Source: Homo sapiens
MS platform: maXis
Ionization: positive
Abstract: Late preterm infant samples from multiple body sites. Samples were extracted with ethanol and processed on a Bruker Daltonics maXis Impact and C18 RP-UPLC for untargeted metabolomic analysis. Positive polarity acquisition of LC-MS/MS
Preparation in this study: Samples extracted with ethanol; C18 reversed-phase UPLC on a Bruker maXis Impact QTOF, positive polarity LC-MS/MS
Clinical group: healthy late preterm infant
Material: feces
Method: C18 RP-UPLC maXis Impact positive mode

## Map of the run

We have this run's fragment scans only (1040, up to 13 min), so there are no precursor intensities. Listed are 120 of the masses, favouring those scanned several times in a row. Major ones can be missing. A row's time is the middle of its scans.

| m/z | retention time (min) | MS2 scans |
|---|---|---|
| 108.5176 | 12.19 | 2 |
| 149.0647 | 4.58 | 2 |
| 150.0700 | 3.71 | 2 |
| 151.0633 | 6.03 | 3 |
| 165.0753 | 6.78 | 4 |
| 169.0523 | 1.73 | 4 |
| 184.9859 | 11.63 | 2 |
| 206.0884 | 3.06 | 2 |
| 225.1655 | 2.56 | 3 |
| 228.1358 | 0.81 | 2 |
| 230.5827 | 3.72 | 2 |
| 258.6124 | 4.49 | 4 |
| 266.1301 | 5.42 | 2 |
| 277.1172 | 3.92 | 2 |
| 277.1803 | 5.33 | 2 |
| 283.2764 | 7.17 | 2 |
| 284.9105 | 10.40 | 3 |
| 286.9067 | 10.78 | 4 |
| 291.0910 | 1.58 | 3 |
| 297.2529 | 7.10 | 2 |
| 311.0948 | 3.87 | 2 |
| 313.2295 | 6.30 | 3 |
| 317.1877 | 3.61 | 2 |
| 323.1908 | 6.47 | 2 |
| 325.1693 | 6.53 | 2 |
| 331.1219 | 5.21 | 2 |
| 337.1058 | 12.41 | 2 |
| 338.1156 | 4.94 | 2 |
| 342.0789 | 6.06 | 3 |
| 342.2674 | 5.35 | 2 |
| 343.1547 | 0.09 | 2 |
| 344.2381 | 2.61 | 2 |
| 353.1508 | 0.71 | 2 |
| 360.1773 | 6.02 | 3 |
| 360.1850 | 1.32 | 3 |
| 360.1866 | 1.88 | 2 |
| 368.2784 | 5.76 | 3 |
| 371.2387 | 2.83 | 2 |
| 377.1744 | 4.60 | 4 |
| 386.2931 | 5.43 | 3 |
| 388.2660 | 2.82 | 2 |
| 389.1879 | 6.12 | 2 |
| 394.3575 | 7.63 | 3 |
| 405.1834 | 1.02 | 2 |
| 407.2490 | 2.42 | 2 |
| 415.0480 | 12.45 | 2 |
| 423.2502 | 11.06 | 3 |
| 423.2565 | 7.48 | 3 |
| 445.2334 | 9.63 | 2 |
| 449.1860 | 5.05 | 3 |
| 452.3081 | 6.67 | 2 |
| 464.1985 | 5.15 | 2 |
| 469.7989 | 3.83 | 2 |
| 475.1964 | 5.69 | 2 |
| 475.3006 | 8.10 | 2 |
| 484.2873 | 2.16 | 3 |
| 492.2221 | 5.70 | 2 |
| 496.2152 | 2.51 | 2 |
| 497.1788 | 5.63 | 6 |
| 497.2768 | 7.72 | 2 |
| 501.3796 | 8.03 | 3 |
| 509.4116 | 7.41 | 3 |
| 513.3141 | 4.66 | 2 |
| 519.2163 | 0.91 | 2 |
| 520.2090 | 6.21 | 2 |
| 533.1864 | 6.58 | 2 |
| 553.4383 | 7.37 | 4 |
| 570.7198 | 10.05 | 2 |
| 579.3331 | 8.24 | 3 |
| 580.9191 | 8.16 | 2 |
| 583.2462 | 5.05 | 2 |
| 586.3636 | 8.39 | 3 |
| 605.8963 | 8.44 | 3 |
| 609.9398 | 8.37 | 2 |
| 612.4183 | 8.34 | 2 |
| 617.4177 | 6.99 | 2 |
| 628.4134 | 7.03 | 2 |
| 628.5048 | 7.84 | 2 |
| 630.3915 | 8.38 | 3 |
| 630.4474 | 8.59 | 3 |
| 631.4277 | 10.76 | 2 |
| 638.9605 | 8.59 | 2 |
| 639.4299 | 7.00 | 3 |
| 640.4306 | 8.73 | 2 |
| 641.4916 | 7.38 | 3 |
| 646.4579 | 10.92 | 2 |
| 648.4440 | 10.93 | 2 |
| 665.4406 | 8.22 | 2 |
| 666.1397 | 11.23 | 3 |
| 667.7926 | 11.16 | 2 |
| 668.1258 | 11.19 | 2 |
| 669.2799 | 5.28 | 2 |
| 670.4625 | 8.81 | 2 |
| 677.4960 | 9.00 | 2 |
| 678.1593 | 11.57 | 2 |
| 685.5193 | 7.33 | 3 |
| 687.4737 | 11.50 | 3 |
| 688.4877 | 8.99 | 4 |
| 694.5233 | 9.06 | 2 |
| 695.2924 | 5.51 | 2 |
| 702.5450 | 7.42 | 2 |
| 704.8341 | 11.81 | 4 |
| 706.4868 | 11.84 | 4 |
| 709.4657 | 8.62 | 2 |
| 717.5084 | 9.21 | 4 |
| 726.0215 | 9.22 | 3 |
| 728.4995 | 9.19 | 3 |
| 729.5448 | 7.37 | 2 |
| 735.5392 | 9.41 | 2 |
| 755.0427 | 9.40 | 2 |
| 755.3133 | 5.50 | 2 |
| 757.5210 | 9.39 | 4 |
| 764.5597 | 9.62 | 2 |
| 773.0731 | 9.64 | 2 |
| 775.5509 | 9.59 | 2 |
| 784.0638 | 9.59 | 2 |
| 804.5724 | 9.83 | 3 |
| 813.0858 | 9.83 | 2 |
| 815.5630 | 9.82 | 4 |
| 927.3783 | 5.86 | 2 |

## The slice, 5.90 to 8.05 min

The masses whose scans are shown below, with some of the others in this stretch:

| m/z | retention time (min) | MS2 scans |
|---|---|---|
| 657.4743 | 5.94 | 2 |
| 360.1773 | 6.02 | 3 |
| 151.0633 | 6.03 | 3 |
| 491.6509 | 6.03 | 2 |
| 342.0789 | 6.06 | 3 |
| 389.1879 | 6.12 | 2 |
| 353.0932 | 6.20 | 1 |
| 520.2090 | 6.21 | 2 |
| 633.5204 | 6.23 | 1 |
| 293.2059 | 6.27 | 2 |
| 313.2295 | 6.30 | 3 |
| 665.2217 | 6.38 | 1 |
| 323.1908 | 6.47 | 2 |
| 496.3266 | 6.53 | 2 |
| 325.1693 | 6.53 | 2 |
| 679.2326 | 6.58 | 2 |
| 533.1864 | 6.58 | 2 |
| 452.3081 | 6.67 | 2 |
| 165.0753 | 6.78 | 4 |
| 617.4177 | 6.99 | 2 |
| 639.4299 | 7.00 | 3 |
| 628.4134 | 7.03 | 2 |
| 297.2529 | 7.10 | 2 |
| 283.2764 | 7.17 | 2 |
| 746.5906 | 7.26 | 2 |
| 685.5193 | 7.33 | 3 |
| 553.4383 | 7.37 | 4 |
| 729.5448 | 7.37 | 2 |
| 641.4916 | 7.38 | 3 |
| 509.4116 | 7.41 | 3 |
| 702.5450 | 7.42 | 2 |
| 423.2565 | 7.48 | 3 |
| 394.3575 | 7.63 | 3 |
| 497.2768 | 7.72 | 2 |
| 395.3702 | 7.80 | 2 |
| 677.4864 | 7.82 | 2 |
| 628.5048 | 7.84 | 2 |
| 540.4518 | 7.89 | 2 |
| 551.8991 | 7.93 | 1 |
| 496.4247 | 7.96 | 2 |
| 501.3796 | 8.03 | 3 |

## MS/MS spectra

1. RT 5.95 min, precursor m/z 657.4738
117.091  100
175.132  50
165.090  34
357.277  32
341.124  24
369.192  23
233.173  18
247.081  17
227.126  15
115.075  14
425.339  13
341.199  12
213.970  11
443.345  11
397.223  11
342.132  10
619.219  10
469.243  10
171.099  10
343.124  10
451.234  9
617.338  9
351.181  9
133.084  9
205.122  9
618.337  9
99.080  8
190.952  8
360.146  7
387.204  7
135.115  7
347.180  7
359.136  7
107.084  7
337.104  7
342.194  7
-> Best ion formula, uncertain: C33H69O12+. This spectrum alone may not be enough to confirm it. (p = 0.58).
Assigned peaks:
  99.080 = C6H11O+
  107.084 = C8H11+
  115.075 = C6H11O2+
  117.091 = C6H13O2+
  165.090 = C10H13O2+
  175.132 = C9H19O3+
  205.122 = C13H17O2+
  227.126 = C12H19O4+
  233.173 = C12H25O4+
  247.081 = C10H15O7+
  341.199 = C18H29O6+
  343.124 = C12H23O11+
  351.181 = C19H27O6+
  357.277 = C24H37O2+
Possible structures for C33H68O12 [M+H]+ (probability):
  PPG (11), CC(O)COC(C)COC(C)COC(C)COC(C)COC(C)COC(C)COC(C)COC(C)COC(C)COC(C)CO 0.45
  none of these 0.55

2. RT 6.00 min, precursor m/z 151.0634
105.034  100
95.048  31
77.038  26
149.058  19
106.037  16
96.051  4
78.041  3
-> Likely formula C6H6N4O ([M+H]+, ion C6H7N4O+). A better scan would help confirm this. (p = 0.80)

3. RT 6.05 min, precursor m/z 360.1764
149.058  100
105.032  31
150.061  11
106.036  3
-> Best ion formula, uncertain: C20H26NO5+. A better scan would help confirm this. (p = 0.89).
Assigned peaks:
  105.032 = C7H5O+
  149.058 = C9H9O2+

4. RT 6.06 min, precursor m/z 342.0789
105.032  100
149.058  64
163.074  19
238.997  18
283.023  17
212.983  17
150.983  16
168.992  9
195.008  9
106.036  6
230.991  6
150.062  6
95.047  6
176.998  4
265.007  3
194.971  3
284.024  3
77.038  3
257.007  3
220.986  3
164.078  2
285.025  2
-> Reads as calcium adduct ion (CaC17H19N2OCl+). (p = 0.55)

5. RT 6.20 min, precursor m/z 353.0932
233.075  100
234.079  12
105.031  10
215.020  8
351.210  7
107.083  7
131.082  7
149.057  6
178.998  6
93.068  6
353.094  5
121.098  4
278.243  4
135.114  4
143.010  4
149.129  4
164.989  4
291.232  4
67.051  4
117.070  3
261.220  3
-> Candidate ion formulas, none certain: C14H17N4O5S+ 0.10. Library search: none.

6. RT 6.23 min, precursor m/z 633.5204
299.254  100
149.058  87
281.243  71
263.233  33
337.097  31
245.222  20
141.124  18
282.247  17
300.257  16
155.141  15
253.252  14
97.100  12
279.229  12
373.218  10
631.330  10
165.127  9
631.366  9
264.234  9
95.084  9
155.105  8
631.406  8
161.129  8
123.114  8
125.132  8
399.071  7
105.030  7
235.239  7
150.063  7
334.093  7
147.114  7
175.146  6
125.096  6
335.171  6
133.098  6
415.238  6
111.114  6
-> Fragments with one fitting formula: 125.132 C9H17+, 97.100 C7H13+. Formula: undetermined. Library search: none.

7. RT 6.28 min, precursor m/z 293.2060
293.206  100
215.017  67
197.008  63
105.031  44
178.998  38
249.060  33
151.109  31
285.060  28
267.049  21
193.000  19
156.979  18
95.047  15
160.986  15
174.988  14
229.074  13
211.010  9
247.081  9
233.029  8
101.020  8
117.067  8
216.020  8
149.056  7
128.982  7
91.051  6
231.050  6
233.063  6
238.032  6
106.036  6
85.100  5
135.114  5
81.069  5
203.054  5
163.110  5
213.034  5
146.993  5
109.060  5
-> Best ion formula, uncertain: C16H30NaO3+. A better scan would help confirm this. Much of the strong signal is not assigned to this ion.

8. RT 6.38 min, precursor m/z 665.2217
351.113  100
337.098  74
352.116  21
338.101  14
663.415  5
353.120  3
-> Candidate ion formulas, none certain: C33H38NaO13+ 0.12. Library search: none.

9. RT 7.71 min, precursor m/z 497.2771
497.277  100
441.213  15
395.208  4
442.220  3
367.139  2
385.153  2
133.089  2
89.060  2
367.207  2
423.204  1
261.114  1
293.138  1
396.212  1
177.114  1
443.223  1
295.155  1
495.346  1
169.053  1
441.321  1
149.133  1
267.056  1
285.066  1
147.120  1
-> Best ion formula, uncertain: C24H42NaO9+. A better scan would help confirm this. (p = 0.69).
Assigned peaks:
  89.060 = C4H9O2+
  149.133 = C11H17+
  177.114 = C8H17O4+
  261.114 = C15H17O4+
  293.138 = C14H22NaO5+
  367.139 = C16H24NaO8+ loss of C8H18O
  367.207 = C18H32NaO6+ loss of C6H10O3
  423.204 = C20H32NaO8+ loss of C4H10O
  441.213 = C20H34NaO9+ loss of C4H8
  497.277 = C24H42NaO9+ (precursor)

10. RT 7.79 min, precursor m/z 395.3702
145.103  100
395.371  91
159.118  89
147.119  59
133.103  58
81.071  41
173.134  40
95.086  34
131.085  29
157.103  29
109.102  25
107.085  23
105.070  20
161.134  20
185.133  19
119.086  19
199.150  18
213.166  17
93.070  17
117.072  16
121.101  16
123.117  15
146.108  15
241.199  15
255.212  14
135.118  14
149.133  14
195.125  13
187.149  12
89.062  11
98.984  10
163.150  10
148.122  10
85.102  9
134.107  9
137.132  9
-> Likely formula C29H50O2 ([M+H-2H2O]+, ion C29H47+). (p = 0.89). Class: Steroids and steroid derivatives.
Assigned peaks:
  81.071 = C6H9+
  85.102 = C6H13+
  93.070 = C7H9+
  95.086 = C7H11+
  105.070 = C8H9+
  107.085 = C8H11+
  109.102 = C8H13+
  117.072 = C9H9+
  119.086 = C9H11+
  121.101 = C9H13+
  123.117 = C9H15+
  131.085 = C10H11+
  133.103 = C10H13+
  135.118 = C10H15+
  137.132 = C10H17+
  145.103 = C11H13+
  147.119 = C11H15+
  149.133 = C11H17+
  157.103 = C12H13+
  159.118 = C12H15+
  161.134 = C12H17+
  173.134 = C13H17+
  185.133 = C14H17+
  187.149 = C14H19+
  199.150 = C15H19+ loss of C14H28
  213.166 = C16H21+ loss of C13H26
  255.212 = C19H27+ loss of C10H20
  395.371 = C29H47+ (precursor)

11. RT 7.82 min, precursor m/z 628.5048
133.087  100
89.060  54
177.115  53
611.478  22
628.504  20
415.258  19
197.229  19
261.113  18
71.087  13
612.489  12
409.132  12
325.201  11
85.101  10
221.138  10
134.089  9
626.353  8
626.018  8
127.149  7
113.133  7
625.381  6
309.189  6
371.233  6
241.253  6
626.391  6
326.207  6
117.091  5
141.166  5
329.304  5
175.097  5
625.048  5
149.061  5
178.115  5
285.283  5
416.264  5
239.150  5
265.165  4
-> Best ion formula, uncertain: C32H70NO10+. (p = 0.90). Class: Organooxygen compounds. A better scan would help confirm this.
Assigned peaks:
  71.087 = C5H11+
  85.101 = C6H13+
  89.060 = C4H9O2+
  113.133 = C8H17+
  117.091 = C6H13O2+
  127.149 = C9H19+
  133.087 = C6H13O3+
  141.166 = C10H21+
  149.061 = C9H9O2+
  175.097 = C8H15O4+
  197.229 = C14H29+
  221.138 = C10H21O5+
  239.150 = C10H23O6+
  241.253 = C16H33O+
  265.165 = C12H25O6+
  285.283 = C18H37O2+
  325.201 = C18H29O5+
  329.304 = C20H41O3+
  415.258 = C18H39O10+
  611.478 = C32H67O10+ loss of NH3
  628.504 = C32H70NO10+ (precursor)

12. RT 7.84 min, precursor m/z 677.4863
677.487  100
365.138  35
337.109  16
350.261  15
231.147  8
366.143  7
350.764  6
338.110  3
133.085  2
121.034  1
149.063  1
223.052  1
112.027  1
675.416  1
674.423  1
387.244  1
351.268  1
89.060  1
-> Best ion formula, uncertain: C34H70NaO11+. Another ion of the same compound would help confirm this.

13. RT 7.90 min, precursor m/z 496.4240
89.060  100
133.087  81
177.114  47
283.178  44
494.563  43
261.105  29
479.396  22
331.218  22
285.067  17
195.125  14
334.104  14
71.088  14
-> Likely formula C26H54O7 ([M+NH4]+, ion C26H58NO7+). (p = 0.86).
Assigned peaks:
  283.178 = C12H27O7+
  479.396 = C26H55O7+ loss of NH3

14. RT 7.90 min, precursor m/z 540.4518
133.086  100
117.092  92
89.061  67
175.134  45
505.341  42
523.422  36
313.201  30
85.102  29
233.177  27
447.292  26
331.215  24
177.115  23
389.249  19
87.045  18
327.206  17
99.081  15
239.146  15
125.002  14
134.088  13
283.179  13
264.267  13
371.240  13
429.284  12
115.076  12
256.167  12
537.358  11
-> Best ion formula, uncertain: C28H62NO8+. A better scan would help confirm this. (p = 0.74).
Assigned peaks:
  85.102 = C6H13+
  87.045 = C4H7O2+
  99.081 = C6H11O+
  115.076 = C6H11O2+
  117.092 = C6H13O2+
  175.134 = C9H19O3+
  264.267 = C18H34N+
  327.206 = C14H31O8+
  523.422 = C28H59O8+ loss of NH3

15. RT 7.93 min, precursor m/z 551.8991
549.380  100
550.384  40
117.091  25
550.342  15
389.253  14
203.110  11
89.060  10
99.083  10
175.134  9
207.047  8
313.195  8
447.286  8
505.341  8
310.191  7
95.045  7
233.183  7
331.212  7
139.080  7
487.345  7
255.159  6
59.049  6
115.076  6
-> Fragments with one fitting formula: 89.060 C4H9O2+, 59.049 C3H7O+. Formula: undetermined. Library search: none.

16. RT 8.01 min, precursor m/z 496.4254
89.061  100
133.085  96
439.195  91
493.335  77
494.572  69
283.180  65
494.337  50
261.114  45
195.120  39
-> Best ion formula, uncertain: C26H58NO7+. A better scan would help confirm this.

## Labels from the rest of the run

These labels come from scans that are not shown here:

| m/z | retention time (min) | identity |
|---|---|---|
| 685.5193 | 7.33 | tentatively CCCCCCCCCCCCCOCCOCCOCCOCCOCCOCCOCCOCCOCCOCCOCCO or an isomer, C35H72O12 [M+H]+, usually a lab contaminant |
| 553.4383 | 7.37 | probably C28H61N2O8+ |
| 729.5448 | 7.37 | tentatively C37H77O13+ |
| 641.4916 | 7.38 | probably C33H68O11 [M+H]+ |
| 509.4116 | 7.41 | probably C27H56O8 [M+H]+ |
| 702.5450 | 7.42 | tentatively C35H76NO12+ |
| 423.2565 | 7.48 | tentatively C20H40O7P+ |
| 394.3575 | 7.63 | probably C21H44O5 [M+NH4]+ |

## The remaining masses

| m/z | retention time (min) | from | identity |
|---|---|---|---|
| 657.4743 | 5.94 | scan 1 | tentatively C33H69O12+ |
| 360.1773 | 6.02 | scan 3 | tentatively C20H26NO5+ |
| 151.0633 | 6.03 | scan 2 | probably C6H6N4O [M+H]+ |
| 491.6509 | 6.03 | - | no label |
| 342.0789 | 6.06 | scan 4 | probably a calcium adduct ion |
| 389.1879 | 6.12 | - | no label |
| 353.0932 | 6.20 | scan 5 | no label |
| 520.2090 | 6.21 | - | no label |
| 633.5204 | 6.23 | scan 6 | no label |
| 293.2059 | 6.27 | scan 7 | tentatively C16H30NaO3+ (the spectrum may be mixed) |
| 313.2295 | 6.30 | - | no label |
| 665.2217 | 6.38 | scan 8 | no label |
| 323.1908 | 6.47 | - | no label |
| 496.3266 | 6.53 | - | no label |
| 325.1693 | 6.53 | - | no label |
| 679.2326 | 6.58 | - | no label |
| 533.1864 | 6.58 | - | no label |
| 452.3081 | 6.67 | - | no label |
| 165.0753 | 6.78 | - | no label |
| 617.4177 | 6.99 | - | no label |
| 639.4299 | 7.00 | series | probably a PEG-type polymer or detergent, one of a series with steps of C2H4O |
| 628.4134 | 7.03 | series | probably a PEG-type polymer or detergent, one of a series with steps of C2H4O |
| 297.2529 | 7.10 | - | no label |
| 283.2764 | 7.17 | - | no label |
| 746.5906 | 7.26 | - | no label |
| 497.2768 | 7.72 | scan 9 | tentatively C24H42NaO9+ |
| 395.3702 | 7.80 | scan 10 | probably C29H50O2 [M+H-2H2O]+ |
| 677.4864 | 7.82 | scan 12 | tentatively C34H70NaO11+ |
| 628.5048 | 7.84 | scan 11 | tentatively C32H70NO10+ |
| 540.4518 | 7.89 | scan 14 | tentatively C28H62NO8+ |
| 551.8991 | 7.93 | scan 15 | no label |
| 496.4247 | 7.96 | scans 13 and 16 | probably C26H54O7 [M+NH4]+ |
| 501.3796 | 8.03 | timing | probably [M+Na]+ of the molecule that gives 496.4247 (C26H54O7) |

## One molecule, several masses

- At 7.96 min, 2 masses probably come from one molecule, C26H54O7: 496.4247 [M+NH4]+ and 501.3796 [M+Na]+.